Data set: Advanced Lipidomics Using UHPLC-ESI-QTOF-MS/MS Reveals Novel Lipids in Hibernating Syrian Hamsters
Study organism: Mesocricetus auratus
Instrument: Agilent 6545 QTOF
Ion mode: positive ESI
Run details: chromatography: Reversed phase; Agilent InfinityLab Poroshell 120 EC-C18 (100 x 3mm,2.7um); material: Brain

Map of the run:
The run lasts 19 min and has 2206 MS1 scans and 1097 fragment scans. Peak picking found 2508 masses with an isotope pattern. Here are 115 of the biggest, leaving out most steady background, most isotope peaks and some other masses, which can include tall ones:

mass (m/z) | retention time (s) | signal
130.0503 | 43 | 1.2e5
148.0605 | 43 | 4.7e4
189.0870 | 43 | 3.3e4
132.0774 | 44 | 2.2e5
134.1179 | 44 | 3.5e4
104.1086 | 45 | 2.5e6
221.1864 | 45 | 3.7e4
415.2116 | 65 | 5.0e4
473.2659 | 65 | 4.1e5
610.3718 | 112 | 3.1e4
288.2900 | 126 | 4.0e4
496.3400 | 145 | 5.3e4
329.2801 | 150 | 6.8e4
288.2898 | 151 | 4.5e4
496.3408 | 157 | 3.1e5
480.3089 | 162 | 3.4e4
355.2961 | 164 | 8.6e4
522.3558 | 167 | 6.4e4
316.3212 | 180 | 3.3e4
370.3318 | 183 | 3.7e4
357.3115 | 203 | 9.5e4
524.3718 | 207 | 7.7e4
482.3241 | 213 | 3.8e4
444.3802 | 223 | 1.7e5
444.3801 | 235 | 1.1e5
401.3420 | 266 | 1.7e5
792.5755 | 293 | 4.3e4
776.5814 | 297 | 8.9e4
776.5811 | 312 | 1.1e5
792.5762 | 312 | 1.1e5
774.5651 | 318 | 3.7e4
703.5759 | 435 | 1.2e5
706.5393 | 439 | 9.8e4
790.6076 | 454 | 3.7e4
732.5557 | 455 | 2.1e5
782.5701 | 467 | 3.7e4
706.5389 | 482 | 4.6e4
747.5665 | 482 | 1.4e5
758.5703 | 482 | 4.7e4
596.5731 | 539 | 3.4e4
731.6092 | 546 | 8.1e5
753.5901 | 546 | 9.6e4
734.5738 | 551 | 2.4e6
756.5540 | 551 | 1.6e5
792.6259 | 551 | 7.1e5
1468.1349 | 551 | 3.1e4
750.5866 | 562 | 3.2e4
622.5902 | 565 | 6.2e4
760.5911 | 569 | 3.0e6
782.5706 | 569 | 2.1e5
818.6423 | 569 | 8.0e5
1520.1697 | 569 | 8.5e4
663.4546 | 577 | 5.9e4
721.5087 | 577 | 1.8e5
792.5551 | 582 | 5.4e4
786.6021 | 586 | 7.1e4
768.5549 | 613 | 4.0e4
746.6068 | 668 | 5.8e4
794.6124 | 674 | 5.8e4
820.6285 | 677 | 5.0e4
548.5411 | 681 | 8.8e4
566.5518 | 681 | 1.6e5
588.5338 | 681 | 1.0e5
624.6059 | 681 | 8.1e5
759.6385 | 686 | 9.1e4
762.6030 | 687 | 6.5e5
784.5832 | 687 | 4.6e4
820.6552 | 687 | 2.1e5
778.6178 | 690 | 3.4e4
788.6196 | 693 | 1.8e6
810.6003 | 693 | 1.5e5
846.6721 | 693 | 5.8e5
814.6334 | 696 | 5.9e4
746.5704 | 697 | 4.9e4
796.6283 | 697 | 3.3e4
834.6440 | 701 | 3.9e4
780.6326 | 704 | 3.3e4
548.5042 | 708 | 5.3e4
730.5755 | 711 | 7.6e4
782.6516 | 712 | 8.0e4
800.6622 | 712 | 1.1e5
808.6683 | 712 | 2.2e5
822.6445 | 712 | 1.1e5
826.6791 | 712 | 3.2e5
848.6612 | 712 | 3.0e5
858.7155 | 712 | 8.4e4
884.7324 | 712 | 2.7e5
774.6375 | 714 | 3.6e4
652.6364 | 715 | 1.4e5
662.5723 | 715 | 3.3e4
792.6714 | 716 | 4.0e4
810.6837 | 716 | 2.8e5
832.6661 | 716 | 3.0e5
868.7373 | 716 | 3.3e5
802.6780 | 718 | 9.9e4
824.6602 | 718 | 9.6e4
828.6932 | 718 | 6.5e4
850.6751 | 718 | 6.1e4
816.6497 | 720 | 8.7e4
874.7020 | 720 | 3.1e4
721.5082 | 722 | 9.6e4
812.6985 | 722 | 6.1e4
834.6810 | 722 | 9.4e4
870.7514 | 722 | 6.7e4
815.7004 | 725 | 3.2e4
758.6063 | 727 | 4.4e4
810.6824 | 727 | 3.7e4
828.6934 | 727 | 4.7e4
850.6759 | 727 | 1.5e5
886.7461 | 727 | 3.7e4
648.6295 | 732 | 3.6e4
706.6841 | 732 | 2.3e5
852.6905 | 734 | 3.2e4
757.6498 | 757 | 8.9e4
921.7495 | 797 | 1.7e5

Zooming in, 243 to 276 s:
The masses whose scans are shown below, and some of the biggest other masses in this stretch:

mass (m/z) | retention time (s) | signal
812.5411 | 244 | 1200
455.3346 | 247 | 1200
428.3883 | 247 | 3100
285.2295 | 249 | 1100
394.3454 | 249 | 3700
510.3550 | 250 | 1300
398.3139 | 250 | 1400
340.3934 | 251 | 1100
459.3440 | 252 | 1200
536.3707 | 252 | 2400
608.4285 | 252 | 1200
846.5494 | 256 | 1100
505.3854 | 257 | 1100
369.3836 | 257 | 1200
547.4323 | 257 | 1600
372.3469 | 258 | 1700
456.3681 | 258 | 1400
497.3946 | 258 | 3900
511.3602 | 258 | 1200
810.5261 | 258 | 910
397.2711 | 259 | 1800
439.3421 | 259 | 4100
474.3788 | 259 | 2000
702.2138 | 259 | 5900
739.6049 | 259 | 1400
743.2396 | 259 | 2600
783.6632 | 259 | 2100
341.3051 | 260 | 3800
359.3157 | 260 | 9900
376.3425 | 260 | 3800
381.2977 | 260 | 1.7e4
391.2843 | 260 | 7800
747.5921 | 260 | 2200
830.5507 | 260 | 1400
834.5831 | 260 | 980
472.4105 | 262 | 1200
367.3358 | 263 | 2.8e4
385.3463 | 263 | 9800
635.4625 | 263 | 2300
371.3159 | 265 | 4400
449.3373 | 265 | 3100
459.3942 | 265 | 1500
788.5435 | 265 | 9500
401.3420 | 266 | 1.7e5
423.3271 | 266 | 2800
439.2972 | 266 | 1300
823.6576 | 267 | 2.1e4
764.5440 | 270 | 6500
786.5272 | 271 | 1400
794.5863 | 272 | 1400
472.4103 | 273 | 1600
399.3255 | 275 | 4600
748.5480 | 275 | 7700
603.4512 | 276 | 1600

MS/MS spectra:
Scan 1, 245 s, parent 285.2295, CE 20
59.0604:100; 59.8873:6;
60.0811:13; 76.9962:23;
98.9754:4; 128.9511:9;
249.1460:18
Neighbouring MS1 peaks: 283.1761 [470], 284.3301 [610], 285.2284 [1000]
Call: Low-mass fragments fit 60.0811 C3H10N+, 59.0604 C2H7N2+.

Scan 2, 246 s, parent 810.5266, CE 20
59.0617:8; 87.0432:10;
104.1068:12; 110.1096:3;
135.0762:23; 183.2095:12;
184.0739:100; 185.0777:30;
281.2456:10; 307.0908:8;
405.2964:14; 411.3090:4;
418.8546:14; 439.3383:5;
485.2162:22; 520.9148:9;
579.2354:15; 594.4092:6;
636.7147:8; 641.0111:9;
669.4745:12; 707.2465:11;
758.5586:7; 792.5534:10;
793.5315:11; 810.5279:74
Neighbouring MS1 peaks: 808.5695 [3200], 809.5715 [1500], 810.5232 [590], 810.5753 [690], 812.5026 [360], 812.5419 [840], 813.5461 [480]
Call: Best ion formula, uncertain: C44H77NO10P+. The spectrum may be mixed.
Annotated peaks: 87.0432 C4H7O2+; 104.1068 C5H14NO+; 183.2095 C13H27+; 281.2456 C18H33O2+; 405.2964 C25H41O4+; 411.3090 C24H43O5+; 594.4092 C30H61NO8P+; 810.5279 C44H77NO10P+ (precursor)

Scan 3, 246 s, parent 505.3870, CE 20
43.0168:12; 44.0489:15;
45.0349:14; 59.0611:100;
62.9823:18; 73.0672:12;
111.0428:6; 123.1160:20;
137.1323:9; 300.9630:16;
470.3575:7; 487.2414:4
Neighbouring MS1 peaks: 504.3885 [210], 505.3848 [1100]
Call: Low-mass fragments fit 59.0611 C2H7N2+, 45.0349 C2H5O+, 44.0489 C2H6N+, 43.0168 C2H3O+.

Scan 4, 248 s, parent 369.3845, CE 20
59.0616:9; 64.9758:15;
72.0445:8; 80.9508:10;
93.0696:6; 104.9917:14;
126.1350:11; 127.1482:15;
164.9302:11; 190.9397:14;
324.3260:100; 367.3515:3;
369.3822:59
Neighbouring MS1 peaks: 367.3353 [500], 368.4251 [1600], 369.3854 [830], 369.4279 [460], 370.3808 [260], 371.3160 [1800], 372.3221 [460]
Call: Best ion formula, uncertain: C23H49N2O+.
Ranked candidates for C23H48N2O [M+H]+: 0.39 Stearamidopropyl dimethylamine, CCCCCCCCCCCCCCCCCC(=O)NCCCN(C)C; 0.16 N-[3-(dimethylamino)propyl]-16-methylheptadecanamide, CC(C)CCCCCCCCCCCCCCC(=O)NCCCN(C)C; 0.05 N-[1-(dimethylamino)propan-2-yl]octadecanamide, CCCCCCCCCCCCCCCCCC(=O)NC(C)CN(C)C; 0.40 other
Annotated peaks: 59.0616 C2H7N2+; 72.0445 C3H6NO+; 93.0696 C7H9+; 127.1482 C9H19+; 324.3260 C21H42NO+; 369.3822 C23H49N2O+ (precursor)

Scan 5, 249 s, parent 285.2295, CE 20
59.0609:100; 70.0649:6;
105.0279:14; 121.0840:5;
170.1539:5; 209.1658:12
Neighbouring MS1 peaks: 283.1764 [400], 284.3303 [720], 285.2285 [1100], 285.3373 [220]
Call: Ranked ion formulas (unconfirmed): C14H29N4O2+, score 0.34. Low-mass fragments fit 70.0649 C4H8N+, 59.0609 C2H7N2+.

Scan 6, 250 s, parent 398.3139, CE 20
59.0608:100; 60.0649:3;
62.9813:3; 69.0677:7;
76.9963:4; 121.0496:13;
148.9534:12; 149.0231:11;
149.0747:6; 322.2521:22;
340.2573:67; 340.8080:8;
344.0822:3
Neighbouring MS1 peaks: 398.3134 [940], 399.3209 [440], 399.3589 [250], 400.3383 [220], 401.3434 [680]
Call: Ranked ion formulas (unconfirmed): C20H40N5O3+, score 0.35. Low-mass fragments fit 59.0608 C2H7N2+.

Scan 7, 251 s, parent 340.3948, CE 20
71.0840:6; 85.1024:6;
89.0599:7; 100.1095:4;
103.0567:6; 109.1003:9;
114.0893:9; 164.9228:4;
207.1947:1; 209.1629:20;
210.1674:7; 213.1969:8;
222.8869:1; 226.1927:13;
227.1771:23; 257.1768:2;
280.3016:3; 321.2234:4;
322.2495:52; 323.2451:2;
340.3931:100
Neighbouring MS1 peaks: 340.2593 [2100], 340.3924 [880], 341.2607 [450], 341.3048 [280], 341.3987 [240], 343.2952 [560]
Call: Low-mass fragments fit 89.0599 C4H9O2+, 85.1024 C6H13+, 71.0840 C5H11+. The spectrum may be mixed.

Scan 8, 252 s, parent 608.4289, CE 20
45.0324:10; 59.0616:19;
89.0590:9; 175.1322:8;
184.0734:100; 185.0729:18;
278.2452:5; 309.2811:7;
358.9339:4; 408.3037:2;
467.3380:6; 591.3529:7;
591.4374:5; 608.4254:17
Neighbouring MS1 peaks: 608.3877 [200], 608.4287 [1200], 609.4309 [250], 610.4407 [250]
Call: Probably PC 23:0, C31H62NO8P, as [M+H]+.
Annotated peaks: 45.0324 C2H5O+; 175.1322 C9H19O3+; 278.2452 C18H32NO+; 309.2811 C20H37O2+; 608.4254 C31H63NO8P+ (precursor)

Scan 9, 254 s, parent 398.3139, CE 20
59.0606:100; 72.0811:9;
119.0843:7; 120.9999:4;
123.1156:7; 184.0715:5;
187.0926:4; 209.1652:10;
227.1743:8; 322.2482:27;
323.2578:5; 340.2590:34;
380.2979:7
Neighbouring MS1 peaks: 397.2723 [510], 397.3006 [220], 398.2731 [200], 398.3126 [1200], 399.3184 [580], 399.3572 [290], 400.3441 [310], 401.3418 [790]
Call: Ranked ion formulas (unconfirmed): C20H40N5O3+, score 0.44. Low-mass fragments fit 72.0811 C4H10N+, 59.0606 C2H7N2+.

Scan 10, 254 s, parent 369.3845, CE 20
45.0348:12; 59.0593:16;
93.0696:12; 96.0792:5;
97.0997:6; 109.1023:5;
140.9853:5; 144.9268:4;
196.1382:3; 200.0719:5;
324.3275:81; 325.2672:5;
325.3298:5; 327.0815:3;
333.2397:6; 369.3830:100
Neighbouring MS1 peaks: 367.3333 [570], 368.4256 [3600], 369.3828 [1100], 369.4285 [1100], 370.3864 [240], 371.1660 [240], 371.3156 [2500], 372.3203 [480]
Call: Best ion formula, uncertain: C23H49N2O+. A better scan would help confirm this.
Ranked candidates for C23H48N2O [M+H]+: 0.24 Stearamidopropyl dimethylamine, CCCCCCCCCCCCCCCCCC(=O)NCCCN(C)C; 0.10 N-[3-(dimethylamino)propyl]-16-methylheptadecanamide, CC(C)CCCCCCCCCCCCCCC(=O)NCCCN(C)C; 0.03 N-[1-(dimethylamino)propan-2-yl]octadecanamide, CCCCCCCCCCCCCCCCCC(=O)NC(C)CN(C)C; 0.63 other
Annotated peaks: 45.0348 C2H5O+; 59.0593 C2H7N2+; 93.0696 C7H9+; 96.0792 C6H10N+; 97.0997 C7H13+; 109.1023 C8H13+; 324.3275 C21H42NO+; 369.3830 C23H49N2O+ (precursor)

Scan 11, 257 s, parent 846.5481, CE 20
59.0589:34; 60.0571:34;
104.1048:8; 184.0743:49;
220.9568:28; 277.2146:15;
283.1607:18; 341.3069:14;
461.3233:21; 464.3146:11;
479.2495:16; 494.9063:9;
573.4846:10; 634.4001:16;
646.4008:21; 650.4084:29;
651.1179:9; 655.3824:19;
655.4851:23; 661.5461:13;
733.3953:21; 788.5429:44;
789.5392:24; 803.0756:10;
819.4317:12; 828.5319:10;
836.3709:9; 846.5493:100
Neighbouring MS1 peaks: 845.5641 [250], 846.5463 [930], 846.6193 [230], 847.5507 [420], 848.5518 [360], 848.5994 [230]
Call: Losses from the precursor: H2O to 828.5319. Low-mass fragments fit 59.0589 C2H7N2+.

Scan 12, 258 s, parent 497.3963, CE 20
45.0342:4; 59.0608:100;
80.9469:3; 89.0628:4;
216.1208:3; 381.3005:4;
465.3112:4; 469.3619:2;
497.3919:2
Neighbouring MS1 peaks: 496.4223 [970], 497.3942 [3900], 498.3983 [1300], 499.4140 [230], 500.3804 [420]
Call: Ranked ion formulas (unconfirmed): C28H53N2O5+, score 0.41. Low-mass fragments fit 59.0608 C2H7N2+.

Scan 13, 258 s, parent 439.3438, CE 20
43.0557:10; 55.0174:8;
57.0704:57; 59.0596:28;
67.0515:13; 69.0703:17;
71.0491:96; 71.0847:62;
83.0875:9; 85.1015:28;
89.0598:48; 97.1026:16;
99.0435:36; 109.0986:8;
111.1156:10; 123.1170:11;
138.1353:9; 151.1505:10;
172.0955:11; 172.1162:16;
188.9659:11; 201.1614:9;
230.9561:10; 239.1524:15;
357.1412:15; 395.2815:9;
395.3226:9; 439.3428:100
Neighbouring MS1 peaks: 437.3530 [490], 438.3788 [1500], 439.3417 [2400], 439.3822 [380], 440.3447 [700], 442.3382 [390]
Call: Ion formula C26H47O5+; adduct and structure open.
Annotated peaks: 43.0557 C3H7+; 55.0174 C3H3O+; 57.0704 C4H9+; 69.0703 C5H9+; 71.0491 C4H7O+; 71.0847 C5H11+; 85.1015 C6H13+; 97.1026 C7H13+; 99.0435 C5H7O2+; 111.1156 C8H15+; 123.1170 C9H15+; 201.1614 C15H21+; 395.2815 C23H39O5+; 439.3428 C26H47O5+ (precursor)

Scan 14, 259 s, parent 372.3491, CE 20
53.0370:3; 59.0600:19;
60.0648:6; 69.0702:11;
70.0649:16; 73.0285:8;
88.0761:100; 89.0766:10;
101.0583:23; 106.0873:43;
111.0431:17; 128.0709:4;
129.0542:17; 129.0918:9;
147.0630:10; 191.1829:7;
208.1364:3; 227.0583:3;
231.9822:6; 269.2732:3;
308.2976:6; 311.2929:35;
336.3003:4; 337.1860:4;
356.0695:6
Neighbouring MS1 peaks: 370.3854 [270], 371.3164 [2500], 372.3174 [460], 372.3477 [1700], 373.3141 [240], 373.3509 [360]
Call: Best ion formula, uncertain: C22H46NO3+.
Ranked candidates for C22H45NO3 [M+H]+: 0.13 N,N-bis(2-hydroxyethyl)octadecanamide, CCCCCCCCCCCCCCCCCC(=O)N(CCO)CCO; 0.04 2-(2-hydroxyethylamino)ethyl octadecanoate, CCCCCCCCCCCCCCCCCC(=O)OCCNCCO; 0.83 other
Annotated peaks: 69.0702 C5H9+; 70.0649 C4H8N+; 73.0285 C3H5O2+; 88.0761 C4H10NO+; 101.0583 C5H9O2+; 106.0873 C4H12NO2+; 111.0431 C6H7O2+; 129.0542 C6H9O3+; 129.0918 C7H13O2+; 308.2976 C20H38NO+; 311.2929 C20H39O2+

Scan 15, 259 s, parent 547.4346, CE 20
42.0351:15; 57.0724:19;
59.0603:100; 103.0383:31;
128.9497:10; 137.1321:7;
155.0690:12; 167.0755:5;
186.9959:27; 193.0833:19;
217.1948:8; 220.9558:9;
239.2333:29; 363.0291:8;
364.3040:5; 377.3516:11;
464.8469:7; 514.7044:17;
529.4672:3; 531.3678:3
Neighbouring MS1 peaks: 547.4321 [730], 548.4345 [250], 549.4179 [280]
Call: Low-mass fragments fit 103.0383 C4H7O3+, 59.0603 C2H7N2+, 42.0351 C2H4N+.

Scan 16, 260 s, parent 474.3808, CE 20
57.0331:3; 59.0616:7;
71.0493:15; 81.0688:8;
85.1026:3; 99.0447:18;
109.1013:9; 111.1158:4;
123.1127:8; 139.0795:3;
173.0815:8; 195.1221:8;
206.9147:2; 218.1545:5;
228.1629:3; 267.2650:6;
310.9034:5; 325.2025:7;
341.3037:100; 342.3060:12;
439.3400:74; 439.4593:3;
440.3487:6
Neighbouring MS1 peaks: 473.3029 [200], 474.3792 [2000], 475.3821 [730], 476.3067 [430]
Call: Ranked ion formulas (unconfirmed): C27H48N5O2+, score 0.19. Losses from the precursor: H2O + NH3 to 439.3400. Low-mass fragments fit 59.0616 C2H7N2+.

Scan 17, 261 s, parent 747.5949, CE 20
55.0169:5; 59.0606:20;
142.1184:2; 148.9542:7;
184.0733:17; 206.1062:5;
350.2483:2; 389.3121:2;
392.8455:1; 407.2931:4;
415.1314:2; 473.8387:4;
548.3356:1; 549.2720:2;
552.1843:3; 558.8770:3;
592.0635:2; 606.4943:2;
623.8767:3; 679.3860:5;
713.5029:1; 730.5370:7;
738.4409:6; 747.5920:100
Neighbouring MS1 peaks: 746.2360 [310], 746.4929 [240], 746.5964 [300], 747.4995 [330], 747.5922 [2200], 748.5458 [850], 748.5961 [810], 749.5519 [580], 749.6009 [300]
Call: Low-mass fragments fit 59.0606 C2H7N2+, 55.0169 C3H3O+.

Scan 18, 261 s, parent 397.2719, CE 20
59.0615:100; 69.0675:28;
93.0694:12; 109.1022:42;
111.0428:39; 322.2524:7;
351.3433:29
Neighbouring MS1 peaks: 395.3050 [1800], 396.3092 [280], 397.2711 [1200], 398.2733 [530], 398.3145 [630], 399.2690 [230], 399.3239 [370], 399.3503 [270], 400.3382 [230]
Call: Low-mass fragments fit 109.1022 C8H13+, 59.0615 C2H7N2+.

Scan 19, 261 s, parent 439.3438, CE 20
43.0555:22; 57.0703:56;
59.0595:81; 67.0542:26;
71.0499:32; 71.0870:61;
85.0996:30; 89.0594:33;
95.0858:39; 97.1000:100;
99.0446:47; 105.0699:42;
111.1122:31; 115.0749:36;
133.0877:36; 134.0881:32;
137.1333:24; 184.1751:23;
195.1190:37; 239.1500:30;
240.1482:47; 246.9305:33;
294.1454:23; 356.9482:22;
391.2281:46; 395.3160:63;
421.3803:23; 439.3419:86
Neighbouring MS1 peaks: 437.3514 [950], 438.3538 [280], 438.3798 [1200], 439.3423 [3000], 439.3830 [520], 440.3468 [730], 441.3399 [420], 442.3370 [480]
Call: Ion formula C26H47O5+; adduct and structure open. A better scan would help confirm this.
Annotated peaks: 43.0555 C3H7+; 57.0703 C4H9+; 67.0542 C5H7+; 71.0499 C4H7O+; 71.0870 C5H11+; 85.0996 C6H13+; 95.0858 C7H11+; 97.1000 C7H13+; 99.0446 C5H7O2+; 105.0699 C8H9+; 115.0749 C6H11O2+; 137.1333 C10H17+; 395.3160 C24H43O4+; 439.3419 C26H47O5+ (precursor)

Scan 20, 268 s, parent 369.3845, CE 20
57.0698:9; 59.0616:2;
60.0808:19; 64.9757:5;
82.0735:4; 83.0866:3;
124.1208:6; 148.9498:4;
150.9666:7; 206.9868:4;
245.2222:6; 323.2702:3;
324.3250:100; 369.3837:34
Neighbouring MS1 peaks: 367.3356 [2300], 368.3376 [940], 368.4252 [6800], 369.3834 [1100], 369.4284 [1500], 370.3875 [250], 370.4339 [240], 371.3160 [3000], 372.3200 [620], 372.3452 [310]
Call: Best ion formula, uncertain: C23H49N2O+. The spectrum may be mixed.
Ranked candidates for C23H48N2O [M+H]+: 0.39 Stearamidopropyl dimethylamine, CCCCCCCCCCCCCCCCCC(=O)NCCCN(C)C; 0.12 N-[3-(dimethylamino)propyl]-16-methylheptadecanamide, CC(C)CCCCCCCCCCCCCCC(=O)NCCCN(C)C; 0.05 N-[1-(dimethylamino)propan-2-yl]octadecanamide, CCCCCCCCCCCCCCCCCC(=O)NC(C)CN(C)C; 0.44 other
Annotated peaks: 57.0698 C4H9+; 60.0808 C3H10N+; 324.3250 C21H42NO+; 369.3837 C23H49N2O+ (precursor)

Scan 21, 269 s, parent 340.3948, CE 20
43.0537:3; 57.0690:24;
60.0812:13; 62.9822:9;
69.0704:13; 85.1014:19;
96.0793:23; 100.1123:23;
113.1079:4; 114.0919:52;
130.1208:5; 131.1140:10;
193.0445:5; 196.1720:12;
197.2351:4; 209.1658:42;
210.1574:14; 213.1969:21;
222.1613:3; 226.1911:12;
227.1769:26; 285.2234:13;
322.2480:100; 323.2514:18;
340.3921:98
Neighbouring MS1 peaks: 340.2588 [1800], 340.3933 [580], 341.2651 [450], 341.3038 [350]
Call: Low-mass fragments fit 100.1123 C6H14N+, 85.1014 C6H13+, 69.0704 C5H9+, 60.0812 C3H10N+, 57.0690 C4H9+. The spectrum may be mixed.

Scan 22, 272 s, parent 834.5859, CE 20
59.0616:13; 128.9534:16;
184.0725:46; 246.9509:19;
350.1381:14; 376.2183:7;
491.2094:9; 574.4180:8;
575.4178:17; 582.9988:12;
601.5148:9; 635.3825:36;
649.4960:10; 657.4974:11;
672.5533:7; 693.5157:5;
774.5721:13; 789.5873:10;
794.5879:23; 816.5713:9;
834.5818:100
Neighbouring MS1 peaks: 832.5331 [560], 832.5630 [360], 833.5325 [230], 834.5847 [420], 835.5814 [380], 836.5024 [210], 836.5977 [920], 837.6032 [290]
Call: Losses from the precursor: H2O to 816.5713. Low-mass fragments fit 59.0616 C2H7N2+.

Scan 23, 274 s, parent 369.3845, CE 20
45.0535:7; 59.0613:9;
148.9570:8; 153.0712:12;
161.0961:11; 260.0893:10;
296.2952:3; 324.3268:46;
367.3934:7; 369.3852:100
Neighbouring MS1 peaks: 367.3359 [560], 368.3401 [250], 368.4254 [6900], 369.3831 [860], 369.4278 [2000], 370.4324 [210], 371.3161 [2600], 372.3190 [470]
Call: Best ion formula, uncertain: C23H49N2O+. The spectrum may be mixed.
Ranked candidates for C23H48N2O [M+H]+: 0.46 Stearamidopropyl dimethylamine, CCCCCCCCCCCCCCCCCC(=O)NCCCN(C)C; 0.06 N-[3-(dimethylamino)propyl]-16-methylheptadecanamide, CC(C)CCCCCCCCCCCCCCC(=O)NCCCN(C)C; 0.48 other
Annotated peaks: 59.0613 C2H7N2+; 296.2952 C19H38NO+; 324.3268 C21H42NO+; 369.3852 C23H49N2O+ (precursor)

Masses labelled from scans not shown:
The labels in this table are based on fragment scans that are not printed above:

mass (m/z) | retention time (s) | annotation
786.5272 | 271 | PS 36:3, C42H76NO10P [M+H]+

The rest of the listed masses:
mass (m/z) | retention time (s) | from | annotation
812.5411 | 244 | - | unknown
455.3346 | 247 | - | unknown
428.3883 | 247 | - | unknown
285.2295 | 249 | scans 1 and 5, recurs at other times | unknown (perhaps background, or a peak's tail)
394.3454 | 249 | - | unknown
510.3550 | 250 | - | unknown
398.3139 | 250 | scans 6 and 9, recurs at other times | unknown (perhaps background, or a peak's tail)
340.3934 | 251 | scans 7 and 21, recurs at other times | unknown (perhaps background, or a peak's tail)
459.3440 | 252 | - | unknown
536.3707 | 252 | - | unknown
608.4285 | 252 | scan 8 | likely PC 23:0, C31H62NO8P [M+H]+
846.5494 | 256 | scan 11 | unknown
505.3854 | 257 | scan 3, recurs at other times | unknown (perhaps background, or a peak's tail)
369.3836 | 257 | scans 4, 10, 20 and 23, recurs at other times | tentatively C23H49N2O+ (perhaps background, or a peak's tail)
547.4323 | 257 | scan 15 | unknown
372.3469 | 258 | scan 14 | tentatively C22H46NO3+
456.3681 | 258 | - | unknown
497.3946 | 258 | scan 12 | unknown
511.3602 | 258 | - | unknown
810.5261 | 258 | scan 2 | tentatively C44H77NO10P+ (the spectrum may be mixed)
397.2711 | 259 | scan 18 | unknown
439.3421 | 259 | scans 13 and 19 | C26H47O5+
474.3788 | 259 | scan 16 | unknown
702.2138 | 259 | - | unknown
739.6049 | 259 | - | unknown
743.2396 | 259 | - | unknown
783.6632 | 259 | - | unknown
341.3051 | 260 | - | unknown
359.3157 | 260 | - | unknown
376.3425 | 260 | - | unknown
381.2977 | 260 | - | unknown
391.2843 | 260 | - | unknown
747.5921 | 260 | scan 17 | unknown
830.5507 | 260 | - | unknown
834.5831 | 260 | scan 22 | unknown
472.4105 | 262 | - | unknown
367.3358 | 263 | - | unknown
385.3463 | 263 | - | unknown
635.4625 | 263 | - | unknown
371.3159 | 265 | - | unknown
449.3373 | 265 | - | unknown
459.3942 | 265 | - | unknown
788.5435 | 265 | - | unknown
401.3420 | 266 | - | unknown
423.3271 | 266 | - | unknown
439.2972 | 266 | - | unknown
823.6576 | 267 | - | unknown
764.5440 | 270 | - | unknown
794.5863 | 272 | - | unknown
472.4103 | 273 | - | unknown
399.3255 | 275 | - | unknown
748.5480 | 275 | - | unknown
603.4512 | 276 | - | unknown